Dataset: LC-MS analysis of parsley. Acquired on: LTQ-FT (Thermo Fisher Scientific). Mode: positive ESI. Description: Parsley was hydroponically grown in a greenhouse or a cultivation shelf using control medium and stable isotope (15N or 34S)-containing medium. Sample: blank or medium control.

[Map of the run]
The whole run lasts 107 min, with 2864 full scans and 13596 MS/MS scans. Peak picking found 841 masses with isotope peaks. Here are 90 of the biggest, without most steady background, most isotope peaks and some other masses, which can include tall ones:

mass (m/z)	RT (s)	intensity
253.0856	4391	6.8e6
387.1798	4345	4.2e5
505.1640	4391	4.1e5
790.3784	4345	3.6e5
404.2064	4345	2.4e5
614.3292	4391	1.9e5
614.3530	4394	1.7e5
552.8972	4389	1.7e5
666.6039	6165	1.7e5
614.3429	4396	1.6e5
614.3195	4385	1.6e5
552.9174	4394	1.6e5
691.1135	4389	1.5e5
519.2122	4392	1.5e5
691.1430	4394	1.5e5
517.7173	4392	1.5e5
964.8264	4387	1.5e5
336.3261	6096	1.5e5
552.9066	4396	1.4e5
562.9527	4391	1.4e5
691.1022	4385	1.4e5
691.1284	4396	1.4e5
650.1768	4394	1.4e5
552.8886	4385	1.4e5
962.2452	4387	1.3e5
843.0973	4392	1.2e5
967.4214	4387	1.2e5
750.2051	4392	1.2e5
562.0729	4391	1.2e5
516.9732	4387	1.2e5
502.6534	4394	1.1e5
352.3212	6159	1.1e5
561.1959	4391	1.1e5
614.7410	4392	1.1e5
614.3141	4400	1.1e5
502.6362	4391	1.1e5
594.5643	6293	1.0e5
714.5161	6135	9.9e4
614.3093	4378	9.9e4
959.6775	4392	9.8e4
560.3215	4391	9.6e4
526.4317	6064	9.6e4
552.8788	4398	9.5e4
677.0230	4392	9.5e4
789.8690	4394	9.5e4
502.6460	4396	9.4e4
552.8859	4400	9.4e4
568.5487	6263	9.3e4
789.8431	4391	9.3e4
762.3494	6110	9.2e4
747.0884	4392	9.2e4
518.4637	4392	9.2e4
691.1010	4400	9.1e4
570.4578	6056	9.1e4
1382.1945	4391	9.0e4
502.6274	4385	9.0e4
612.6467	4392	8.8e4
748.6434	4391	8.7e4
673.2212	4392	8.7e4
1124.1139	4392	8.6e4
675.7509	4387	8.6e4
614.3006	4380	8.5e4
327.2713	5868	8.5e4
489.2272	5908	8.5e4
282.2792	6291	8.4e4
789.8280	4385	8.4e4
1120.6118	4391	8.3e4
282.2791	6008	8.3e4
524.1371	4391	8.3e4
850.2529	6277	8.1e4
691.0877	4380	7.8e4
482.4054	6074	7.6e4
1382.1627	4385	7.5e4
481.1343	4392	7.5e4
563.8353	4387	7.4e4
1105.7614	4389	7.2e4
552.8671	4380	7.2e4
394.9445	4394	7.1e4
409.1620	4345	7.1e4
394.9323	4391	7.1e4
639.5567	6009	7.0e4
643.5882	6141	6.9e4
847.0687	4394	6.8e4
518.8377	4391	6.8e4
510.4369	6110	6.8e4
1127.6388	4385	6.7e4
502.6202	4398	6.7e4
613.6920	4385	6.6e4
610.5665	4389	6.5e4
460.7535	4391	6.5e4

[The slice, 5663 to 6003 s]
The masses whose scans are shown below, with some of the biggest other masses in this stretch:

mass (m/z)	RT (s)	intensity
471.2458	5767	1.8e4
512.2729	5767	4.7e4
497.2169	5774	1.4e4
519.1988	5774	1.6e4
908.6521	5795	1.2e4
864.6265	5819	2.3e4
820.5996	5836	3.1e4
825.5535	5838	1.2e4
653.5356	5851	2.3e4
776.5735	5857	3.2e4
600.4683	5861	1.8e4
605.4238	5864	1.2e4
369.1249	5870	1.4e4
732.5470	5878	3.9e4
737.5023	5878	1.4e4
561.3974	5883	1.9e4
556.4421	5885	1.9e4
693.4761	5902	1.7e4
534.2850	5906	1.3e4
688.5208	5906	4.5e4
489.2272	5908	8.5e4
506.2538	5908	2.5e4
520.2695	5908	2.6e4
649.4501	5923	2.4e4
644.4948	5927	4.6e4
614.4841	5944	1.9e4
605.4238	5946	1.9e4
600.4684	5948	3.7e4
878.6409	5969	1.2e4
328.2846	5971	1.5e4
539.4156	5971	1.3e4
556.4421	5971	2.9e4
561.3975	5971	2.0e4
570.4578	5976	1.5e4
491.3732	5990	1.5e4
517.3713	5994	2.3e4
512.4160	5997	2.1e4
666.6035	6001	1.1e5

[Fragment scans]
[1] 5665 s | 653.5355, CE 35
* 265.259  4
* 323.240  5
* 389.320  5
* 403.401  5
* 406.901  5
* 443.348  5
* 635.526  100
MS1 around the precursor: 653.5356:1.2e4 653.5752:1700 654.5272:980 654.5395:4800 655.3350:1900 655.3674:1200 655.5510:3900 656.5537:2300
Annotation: Candidate ion formulas, none certain: C40H69N4O3+ 0.09. Mass differences fit H2O to 635.526.

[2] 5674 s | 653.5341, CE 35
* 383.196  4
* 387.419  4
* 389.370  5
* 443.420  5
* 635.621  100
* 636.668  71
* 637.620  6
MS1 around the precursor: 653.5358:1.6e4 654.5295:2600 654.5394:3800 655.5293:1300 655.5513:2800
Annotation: Likely inorganic or metal-containing ion. This scan alone may not settle the call.

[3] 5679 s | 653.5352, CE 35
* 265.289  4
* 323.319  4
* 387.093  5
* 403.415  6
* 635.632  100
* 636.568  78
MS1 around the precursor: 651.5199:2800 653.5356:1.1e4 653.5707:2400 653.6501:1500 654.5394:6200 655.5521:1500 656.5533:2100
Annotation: Likely inorganic or metal-containing ion. This scan alone may not settle the call.

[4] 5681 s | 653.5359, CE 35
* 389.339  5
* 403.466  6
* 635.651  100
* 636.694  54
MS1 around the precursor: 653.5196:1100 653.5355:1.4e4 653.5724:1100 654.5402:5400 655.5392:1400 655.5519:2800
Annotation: Likely inorganic or metal-containing ion.

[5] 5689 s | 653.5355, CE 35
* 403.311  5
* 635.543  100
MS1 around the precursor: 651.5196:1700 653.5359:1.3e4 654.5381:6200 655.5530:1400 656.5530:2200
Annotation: Likely inorganic or metal-containing ion. This scan alone may not settle the call.

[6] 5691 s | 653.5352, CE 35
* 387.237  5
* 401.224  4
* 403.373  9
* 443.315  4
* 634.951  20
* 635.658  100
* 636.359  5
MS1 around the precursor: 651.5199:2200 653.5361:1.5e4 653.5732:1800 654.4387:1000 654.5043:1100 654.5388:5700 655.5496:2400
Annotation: Likely inorganic or metal-containing ion. This scan alone may not settle the call.

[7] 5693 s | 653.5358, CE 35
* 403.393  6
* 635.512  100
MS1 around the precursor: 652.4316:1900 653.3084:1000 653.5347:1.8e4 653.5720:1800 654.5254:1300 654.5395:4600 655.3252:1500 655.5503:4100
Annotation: Likely inorganic or metal-containing ion. This scan alone may not settle the call.

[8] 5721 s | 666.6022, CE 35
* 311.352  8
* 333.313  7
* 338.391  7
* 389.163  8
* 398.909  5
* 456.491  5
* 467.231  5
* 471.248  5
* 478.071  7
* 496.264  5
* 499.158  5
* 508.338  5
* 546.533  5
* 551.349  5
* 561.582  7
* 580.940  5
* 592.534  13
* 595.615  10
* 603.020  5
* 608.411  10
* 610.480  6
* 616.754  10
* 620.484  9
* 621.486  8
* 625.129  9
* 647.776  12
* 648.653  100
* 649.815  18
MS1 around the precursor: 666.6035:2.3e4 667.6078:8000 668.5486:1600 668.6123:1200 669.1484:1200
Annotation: Best ion formula, uncertain: C41H80NO5+. This scan alone may not settle the call. Some main peaks are unassigned, so the spectrum may be mixed.

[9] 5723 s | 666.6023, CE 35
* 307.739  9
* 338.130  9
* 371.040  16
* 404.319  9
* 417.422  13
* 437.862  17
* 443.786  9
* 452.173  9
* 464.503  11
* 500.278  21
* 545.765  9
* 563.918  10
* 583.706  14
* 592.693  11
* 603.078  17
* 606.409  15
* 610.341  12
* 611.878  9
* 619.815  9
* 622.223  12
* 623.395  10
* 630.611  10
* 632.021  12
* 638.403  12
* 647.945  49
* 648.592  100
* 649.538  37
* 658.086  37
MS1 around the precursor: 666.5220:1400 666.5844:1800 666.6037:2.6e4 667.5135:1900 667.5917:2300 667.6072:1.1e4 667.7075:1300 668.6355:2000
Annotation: Best ion formula, uncertain: C41H80NO5+. Some main peaks are unassigned, so the spectrum may be mixed.

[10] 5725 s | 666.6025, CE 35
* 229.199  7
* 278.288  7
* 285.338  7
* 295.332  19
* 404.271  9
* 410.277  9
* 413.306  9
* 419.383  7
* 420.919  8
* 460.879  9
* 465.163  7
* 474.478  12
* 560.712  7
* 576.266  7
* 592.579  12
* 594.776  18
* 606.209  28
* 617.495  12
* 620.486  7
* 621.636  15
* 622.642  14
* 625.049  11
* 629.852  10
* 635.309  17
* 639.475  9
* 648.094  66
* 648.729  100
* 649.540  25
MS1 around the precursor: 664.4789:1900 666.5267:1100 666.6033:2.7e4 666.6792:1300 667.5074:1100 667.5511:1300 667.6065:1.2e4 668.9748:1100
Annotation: Best ion formula, uncertain: C41H80NO5+. This scan alone may not settle the call. Some main peaks are unassigned, so the spectrum may be mixed.

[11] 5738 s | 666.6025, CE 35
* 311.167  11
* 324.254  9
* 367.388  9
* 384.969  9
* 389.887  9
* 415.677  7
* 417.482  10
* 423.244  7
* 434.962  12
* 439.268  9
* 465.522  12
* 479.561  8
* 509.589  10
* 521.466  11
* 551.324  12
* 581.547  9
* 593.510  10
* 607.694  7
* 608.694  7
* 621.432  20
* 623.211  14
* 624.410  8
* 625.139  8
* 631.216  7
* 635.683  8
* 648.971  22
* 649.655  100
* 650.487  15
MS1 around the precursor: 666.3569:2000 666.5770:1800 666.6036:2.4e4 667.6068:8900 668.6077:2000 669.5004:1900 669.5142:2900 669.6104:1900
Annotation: Best ion formula, uncertain: C41H80NO5+. This scan alone may not settle the call. Some main peaks are unassigned, so the spectrum may be mixed.

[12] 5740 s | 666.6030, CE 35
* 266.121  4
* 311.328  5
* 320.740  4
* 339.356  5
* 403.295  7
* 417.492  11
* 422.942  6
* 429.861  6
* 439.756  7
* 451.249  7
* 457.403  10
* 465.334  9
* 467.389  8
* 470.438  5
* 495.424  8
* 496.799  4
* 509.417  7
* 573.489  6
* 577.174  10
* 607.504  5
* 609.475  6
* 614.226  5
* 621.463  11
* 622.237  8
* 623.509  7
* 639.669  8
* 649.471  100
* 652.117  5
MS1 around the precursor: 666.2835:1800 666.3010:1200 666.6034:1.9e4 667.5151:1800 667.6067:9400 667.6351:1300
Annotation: Best ion formula, uncertain: C41H80NO5+. This scan alone may not settle the call. Some main peaks are unassigned, so the spectrum may be mixed.

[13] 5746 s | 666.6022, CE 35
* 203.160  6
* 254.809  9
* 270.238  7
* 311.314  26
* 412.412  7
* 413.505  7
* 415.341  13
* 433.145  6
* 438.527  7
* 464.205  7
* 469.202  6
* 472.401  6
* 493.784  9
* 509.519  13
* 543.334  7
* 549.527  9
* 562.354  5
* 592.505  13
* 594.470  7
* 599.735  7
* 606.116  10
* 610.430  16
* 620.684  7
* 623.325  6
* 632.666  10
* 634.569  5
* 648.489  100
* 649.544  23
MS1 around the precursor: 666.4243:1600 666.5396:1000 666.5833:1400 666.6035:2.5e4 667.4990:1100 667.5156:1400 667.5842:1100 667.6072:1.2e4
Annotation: Best ion formula, uncertain: C41H80NO5+. This scan alone may not settle the call. Some main peaks are unassigned, so the spectrum may be mixed.

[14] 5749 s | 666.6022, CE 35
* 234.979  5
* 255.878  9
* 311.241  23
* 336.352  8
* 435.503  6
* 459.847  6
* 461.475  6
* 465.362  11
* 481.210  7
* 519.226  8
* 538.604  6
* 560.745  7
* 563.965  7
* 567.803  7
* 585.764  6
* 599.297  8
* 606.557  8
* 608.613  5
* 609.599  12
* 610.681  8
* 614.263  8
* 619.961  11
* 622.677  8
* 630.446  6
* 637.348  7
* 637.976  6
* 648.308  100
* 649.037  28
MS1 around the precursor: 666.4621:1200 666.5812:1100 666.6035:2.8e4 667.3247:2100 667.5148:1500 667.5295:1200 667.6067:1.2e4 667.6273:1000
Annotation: Best ion formula, uncertain: C41H80NO5+. This scan alone may not settle the call. Some main peaks are unassigned, so the spectrum may be mixed.

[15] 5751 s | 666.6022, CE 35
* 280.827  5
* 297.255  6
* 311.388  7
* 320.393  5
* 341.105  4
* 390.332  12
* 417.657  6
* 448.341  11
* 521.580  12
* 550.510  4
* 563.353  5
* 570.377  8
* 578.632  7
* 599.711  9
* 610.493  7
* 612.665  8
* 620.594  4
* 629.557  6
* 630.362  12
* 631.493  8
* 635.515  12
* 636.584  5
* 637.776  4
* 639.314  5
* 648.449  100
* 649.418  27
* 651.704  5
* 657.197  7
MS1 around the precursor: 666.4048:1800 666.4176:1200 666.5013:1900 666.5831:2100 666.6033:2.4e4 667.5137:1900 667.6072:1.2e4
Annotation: Best ion formula, uncertain: C41H80NO5+. This scan alone may not settle the call. Some main peaks are unassigned, so the spectrum may be mixed.

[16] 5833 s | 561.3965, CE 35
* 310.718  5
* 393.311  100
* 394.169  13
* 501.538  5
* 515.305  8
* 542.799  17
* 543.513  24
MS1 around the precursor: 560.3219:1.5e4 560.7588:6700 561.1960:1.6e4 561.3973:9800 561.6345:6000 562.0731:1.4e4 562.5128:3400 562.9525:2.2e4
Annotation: Best ion formula, uncertain: C28H58NaO9+. Another ion of the same compound would help confirm this. Some main peaks are unassigned, so the spectrum may be mixed. The spectrum may be mixed.

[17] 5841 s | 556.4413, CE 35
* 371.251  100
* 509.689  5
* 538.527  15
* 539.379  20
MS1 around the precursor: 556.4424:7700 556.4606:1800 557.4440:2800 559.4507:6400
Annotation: Best ion formula, uncertain: C28H62NO9+. This scan alone may not settle the call.

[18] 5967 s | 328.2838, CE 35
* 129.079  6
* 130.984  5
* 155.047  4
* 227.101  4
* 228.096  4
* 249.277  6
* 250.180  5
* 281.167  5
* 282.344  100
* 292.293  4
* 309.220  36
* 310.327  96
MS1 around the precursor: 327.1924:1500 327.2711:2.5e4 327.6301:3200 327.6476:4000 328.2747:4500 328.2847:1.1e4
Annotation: Best ion formula, uncertain: C19H38NO3+. This scan alone may not settle the call. Some main peaks are unassigned, so the spectrum may be mixed. The spectrum may be mixed.

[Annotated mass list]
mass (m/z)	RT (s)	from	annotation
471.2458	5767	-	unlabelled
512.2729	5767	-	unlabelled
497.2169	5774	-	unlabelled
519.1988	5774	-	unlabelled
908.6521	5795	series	probably a PEG-type polymer or detergent, in a series with steps of C2H4O
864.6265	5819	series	probably a PEG-type polymer or detergent, in a series with steps of C2H4O
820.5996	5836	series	probably a PEG-type polymer or detergent, in a series with steps of C2H4O
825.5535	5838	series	probably a PEG-type polymer or detergent, in a series with steps of C2H4O
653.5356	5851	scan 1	unlabelled
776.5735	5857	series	probably a PEG-type polymer or detergent, in a series with steps of C2H4O
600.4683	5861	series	probably a PEG-type polymer or detergent, in a series with steps of C2H4O
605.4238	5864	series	probably a PEG-type polymer or detergent, in a series with steps of C2H4O
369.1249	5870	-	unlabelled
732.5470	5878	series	probably a PEG-type polymer or detergent, in a series with steps of C2H4O
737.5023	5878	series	probably a PEG-type polymer or detergent, in a series with steps of C2H4O
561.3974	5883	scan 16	tentatively C28H58NaO9+ (the spectrum may be mixed), in a PEG-type series, so probably a contaminant
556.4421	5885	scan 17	tentatively C28H62NO9+, in a PEG-type series, so probably a contaminant
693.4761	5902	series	probably a PEG-type polymer or detergent, in a series with steps of C2H4O
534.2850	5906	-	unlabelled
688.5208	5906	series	probably a PEG-type polymer or detergent, in a series with steps of C2H4O
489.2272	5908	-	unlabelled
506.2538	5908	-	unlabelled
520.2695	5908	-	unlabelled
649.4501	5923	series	probably a PEG-type polymer or detergent, in a series with steps of C2H4O
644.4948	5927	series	probably a PEG-type polymer or detergent, in a series with steps of C2H4O
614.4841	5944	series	probably a PEG-type polymer or detergent, in a series with steps of C2H4O
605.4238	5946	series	probably a PEG-type polymer or detergent, in a series with steps of C2H4O
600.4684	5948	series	probably a PEG-type polymer or detergent, in a series with steps of C2H4O
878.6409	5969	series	probably a PEG-type polymer or detergent, in a series with steps of C2H4O
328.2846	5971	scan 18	tentatively C19H38NO3+ (the spectrum may be mixed)
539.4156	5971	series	probably a PEG-type polymer or detergent, in a series with steps of C2H4O
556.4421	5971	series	probably a PEG-type polymer or detergent, in a series with steps of C2H4O
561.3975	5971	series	probably a PEG-type polymer or detergent, in a series with steps of C2H4O
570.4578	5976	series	probably a PEG-type polymer or detergent, in a series with steps of C2H4O
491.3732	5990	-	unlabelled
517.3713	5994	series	probably a PEG-type polymer or detergent, in a series with steps of C2H4O
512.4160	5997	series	probably a PEG-type polymer or detergent, in a series with steps of C2H4O
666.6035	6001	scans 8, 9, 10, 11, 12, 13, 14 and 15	tentatively C41H80NO5+ (the spectrum may be mixed)